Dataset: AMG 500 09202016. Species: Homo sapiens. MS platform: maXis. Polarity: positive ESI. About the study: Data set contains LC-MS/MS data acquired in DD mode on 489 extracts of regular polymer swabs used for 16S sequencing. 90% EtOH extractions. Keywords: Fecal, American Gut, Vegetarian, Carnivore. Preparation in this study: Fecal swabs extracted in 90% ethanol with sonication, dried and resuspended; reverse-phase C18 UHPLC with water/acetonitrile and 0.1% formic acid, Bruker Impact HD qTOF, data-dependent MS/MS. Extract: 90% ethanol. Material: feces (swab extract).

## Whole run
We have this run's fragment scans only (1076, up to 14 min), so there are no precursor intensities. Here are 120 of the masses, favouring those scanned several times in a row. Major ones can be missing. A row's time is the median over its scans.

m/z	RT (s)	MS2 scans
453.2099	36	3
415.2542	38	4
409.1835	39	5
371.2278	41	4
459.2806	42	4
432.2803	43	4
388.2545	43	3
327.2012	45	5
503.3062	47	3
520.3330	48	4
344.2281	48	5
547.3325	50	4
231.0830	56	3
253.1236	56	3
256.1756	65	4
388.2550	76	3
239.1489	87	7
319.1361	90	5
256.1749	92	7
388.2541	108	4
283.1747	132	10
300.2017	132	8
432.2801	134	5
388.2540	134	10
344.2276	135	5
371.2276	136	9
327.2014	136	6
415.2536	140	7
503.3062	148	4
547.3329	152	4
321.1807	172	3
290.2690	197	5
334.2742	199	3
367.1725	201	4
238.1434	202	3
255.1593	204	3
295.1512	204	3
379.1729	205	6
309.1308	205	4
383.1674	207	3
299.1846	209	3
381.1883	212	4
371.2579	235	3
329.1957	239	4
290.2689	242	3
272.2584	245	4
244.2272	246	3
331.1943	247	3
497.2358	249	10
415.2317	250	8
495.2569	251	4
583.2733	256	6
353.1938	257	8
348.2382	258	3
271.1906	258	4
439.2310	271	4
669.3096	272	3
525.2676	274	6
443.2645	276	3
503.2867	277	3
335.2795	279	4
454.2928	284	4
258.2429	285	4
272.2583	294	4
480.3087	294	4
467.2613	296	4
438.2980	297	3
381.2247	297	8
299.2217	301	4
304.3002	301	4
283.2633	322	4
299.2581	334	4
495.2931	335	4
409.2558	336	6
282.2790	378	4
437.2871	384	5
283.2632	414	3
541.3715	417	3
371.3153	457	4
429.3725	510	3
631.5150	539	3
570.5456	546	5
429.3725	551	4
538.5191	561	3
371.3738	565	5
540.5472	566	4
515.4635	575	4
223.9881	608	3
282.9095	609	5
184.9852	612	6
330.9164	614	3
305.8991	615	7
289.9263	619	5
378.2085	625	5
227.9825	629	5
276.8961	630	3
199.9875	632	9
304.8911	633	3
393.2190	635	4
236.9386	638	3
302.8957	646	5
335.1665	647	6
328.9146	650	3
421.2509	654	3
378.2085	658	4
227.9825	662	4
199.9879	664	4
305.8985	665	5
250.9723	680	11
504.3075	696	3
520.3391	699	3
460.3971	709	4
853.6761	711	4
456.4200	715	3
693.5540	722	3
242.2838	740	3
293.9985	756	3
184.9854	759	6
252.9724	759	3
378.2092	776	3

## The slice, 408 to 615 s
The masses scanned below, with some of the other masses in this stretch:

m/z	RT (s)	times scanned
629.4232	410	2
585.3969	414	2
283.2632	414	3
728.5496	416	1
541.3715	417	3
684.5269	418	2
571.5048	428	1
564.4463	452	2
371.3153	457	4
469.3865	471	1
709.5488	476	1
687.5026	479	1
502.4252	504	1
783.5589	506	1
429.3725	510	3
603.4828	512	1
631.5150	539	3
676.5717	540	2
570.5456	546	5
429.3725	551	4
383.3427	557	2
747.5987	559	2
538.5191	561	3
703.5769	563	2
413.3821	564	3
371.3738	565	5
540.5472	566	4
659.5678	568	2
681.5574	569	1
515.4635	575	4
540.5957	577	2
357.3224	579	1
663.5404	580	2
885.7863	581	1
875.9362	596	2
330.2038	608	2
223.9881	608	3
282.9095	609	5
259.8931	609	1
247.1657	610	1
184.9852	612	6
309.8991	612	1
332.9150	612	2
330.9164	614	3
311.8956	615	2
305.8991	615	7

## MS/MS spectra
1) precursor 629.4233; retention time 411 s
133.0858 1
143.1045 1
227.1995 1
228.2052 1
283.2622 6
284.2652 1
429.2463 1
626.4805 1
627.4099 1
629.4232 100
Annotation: Tentatively CCCCCCCCCCCC(=O)OCCOCCOCCOCCOCCOCCOCCOC(=O)CCCCC or a related isomer (C32H62O10, [M+Na]+).
Peak assignments: 629.4232 precursor; 283.2622 C18H35O2+; 227.1995 C14H27O2+; 133.0858 C6H13O3+

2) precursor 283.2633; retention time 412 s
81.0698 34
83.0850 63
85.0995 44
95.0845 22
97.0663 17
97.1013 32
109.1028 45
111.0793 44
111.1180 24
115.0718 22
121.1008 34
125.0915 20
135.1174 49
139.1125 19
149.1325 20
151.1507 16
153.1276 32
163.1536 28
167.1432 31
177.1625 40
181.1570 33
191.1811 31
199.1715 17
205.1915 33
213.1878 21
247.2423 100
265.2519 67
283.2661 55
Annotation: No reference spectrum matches. No formula scored well. Mass differences fit H2O to 265.2519, 2 H2O to 247.2423. Fragments with one fitting formula: 97.1013 C7H13+, 95.0845 C7H11+, 83.0850 C6H11+, 81.0698 C6H9+.

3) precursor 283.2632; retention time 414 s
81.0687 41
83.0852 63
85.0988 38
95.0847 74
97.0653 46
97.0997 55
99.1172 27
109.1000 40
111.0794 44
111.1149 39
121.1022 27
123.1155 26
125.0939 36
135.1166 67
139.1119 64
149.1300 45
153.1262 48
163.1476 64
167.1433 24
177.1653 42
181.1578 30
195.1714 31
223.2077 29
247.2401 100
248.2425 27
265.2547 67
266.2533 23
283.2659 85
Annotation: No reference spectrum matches. No formula scored well. Mass differences fit 2 H2O to 247.2401. Fragments with one fitting formula: 95.0847 C7H11+, 83.0852 C6H11+.

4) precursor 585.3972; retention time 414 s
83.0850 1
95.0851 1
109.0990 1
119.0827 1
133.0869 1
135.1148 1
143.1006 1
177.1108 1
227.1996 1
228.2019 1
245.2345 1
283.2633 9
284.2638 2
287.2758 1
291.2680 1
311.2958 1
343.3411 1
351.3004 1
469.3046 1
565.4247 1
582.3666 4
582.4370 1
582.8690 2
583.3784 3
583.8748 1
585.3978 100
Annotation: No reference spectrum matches. No formula scored well. Fragments with one fitting formula: 95.0851 C7H11+, 83.0850 C6H11+.

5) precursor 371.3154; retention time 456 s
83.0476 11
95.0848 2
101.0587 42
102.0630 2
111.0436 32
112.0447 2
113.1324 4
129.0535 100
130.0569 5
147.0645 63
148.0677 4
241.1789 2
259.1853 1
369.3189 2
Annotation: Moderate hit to Di(2-ethylhexyl) adipate, CCCCC(CC)COC(=O)CCCCC(=O)OCC(CC)CCCC; C22H42O4 as [M+H]+. The formula is firmer than the structure. (Lipids and lipid-like molecules / Fatty Acyls).
Peak assignments: 241.1789 C14H25O3+ (loss of C8H18O); 147.0645 C6H11O4+; 129.0535 C6H9O3+; 111.0436 C6H7O2+; 101.0587 C5H9O2+

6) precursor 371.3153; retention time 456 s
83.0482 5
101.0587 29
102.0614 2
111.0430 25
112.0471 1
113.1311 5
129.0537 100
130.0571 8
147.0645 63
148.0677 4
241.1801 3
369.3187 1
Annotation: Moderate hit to Di(2-ethylhexyl) adipate, C(CC)(CCCC)COC(=O)CCCCC(=O)OCC(CC)CCCC; C22H42O4 as [M+H]+. The formula is firmer than the structure. Belongs to Lipids and lipid-like molecules > Fatty Acyls.
Peak assignments: 147.0645 C6H11O4+; 129.0537 C6H9O3+; 111.0430 C6H7O2+; 101.0587 C5H9O2+

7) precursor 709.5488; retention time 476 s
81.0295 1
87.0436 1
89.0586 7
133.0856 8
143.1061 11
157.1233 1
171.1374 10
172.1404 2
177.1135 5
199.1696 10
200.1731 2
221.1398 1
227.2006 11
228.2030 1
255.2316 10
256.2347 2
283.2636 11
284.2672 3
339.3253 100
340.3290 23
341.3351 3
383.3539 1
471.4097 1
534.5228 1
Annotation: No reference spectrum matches. No formula scored well. Fragments with one fitting formula: 171.1374 C10H19O2+, 143.1061 C8H15O2+, 133.0856 C6H13O3+.

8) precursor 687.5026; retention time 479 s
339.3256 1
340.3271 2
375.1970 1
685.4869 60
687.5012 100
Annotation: Ion formula probably C36H72NaO10+. Another ion of the same compound would help confirm this.

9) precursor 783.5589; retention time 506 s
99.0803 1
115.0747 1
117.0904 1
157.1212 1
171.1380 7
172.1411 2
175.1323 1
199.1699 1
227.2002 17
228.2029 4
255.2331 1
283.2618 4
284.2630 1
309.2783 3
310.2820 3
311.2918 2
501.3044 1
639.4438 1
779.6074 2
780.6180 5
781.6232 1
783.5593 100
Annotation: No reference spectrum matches. No formula scored well. Fragments with one fitting formula: 157.1212 C9H17O2+, 117.0904 C6H13O2+, 99.0803 C6H11O+.

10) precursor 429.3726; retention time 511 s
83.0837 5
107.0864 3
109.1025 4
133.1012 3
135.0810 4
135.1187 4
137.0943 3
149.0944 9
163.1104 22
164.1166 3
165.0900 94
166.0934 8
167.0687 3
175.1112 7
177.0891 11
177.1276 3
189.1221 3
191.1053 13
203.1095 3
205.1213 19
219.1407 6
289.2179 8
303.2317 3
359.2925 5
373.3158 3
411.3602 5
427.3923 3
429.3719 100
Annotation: The ion is C29H49O2+. Likely class: Prenol lipids.
Peak assignments: 429.3719 precursor; 411.3602 C29H47O+ (loss of H2O); 359.2925 C24H39O2+ (loss of C5H10); 205.1213 C13H17O2+; 191.1053 C12H15O2+; 177.0891 C11H13O2+; 175.1112 C12H15O+; 165.0900 C10H13O2+; 163.1104 C11H15O+; 149.0944 C10H13O+
Chance of each structure for C29H48O2 [M+H]+: Cc1c(C)c2c(c(C)c1O)CCC(C)(C=CCC(C)CCCC(C)CCCC(C)C)O2: 26%; something else: 74%

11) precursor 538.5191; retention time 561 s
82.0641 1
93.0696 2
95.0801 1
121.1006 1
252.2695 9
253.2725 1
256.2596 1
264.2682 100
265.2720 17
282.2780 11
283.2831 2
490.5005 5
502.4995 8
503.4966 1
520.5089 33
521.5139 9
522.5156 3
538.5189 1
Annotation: ceramide; Cer 18:1;O2/16:0; C34H67NO3; [M+H]+.
Peak assignments: 538.5189 precursor; 282.2780 C18H36NO+

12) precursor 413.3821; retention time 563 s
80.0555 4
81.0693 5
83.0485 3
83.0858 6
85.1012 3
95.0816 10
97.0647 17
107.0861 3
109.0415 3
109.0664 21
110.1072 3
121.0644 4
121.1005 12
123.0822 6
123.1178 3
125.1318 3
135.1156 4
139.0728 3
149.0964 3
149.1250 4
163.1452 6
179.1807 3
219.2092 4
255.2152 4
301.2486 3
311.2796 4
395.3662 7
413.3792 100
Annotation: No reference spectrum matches. No formula scored well. Fragments with one fitting formula: 135.1156 C10H15+, 125.1318 C9H17+, 121.1005 C9H13+, 121.0644 C8H9O+, 97.0647 C6H9O+, 85.1012 C6H13+, 83.0485 C5H7O+, 81.0693 C6H9+.

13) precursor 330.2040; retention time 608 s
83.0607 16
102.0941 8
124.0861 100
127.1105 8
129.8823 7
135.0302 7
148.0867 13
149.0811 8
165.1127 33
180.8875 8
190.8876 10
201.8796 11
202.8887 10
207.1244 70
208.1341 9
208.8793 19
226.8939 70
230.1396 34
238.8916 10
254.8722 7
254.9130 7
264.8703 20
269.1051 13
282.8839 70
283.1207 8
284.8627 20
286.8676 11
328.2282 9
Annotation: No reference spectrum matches. No formula scored well. Fragments with one fitting formula: 165.1127 C8H13N4+, 149.0811 C7H9N4+, 124.0861 C6H10N3+.

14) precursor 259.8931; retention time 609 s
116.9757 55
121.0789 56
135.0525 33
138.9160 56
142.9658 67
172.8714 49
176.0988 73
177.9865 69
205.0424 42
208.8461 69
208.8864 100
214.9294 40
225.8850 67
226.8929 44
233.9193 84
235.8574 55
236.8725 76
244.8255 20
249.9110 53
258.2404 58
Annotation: Reads as inorganic or metal-containing ion.

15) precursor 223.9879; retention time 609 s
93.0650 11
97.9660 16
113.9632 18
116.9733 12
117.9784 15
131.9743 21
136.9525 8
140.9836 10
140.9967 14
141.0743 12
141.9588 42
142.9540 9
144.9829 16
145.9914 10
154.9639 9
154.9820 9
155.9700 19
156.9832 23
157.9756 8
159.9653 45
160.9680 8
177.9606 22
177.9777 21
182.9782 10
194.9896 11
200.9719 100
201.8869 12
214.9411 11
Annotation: Reads as inorganic or metal-containing ion.

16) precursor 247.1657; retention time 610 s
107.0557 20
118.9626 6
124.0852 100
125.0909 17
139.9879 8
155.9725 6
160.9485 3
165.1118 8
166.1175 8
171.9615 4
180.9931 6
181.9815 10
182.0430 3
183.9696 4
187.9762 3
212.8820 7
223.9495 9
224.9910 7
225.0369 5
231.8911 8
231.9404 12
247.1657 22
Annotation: The ion is C12H19N6+. A better scan would help confirm this. Some main peaks are unassigned, so the spectrum may be mixed.

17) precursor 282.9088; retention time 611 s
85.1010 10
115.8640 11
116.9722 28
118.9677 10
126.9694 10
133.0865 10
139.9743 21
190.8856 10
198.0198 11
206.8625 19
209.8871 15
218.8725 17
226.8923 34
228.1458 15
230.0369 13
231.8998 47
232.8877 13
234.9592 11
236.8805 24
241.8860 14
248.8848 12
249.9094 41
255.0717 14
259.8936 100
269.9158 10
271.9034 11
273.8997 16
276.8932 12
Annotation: Reads as inorganic or metal-containing ion.

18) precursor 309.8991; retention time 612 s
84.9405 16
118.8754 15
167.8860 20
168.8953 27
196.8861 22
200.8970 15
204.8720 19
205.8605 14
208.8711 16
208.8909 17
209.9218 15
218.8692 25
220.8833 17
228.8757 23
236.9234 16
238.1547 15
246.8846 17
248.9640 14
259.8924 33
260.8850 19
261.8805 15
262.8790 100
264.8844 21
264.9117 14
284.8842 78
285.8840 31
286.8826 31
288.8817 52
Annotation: Reads as inorganic or metal-containing ion.

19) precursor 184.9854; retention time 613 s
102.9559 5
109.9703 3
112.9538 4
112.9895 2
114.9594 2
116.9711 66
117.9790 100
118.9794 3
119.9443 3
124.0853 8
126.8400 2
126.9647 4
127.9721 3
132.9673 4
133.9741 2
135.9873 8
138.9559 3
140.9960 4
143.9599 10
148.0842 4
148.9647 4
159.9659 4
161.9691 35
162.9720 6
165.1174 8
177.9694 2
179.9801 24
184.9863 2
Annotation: Reads as inorganic or metal-containing ion.

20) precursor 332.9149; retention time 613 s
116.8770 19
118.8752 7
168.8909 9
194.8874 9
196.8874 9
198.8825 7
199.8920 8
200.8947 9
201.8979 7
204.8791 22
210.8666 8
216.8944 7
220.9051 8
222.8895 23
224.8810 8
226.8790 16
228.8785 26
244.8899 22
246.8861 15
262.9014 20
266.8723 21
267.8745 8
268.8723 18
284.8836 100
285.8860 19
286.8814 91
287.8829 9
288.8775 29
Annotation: Reads as inorganic or metal-containing ion.

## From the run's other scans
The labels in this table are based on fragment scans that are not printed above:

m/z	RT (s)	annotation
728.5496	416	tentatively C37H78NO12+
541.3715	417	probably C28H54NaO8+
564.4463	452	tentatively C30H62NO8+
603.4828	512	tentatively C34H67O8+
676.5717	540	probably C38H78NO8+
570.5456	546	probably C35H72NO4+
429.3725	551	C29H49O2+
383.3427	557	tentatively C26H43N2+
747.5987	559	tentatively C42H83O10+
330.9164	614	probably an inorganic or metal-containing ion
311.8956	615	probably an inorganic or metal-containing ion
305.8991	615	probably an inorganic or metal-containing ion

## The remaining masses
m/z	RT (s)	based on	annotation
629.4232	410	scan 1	tentatively CCCCCCCCCCCC(=O)OCCOCCOCCOCCOCCOCCOCCOC(=O)CCCCC or an isomer, C32H62O10 [M+Na]+, usually a lab contaminant
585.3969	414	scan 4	unlabelled
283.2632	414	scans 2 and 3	unlabelled
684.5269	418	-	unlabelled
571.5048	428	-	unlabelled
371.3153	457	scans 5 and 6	tentatively Di(2-ethylhexyl) adipate or an isomer, C22H42O4 [M+H]+, usually a lab contaminant
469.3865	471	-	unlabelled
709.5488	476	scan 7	unlabelled
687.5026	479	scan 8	tentatively C36H72NaO10+
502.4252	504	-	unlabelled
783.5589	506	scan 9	unlabelled
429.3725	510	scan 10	C29H49O2+
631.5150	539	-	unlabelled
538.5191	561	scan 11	Cer 18:1;O2/16:0, C34H67NO3 [M+H]+
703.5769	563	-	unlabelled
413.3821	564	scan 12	unlabelled
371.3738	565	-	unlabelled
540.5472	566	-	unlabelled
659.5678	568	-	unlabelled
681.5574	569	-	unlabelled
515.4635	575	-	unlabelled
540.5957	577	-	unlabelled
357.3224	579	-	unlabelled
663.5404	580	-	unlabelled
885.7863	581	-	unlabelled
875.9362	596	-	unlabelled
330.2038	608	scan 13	unlabelled
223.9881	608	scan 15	probably an inorganic or metal-containing ion
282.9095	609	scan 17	probably an inorganic or metal-containing ion
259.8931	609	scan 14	probably an inorganic or metal-containing ion
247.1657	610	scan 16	probably C12H19N6+ (the spectrum may be mixed)
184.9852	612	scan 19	probably an inorganic or metal-containing ion
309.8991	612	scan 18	probably an inorganic or metal-containing ion
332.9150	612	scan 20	probably an inorganic or metal-containing ion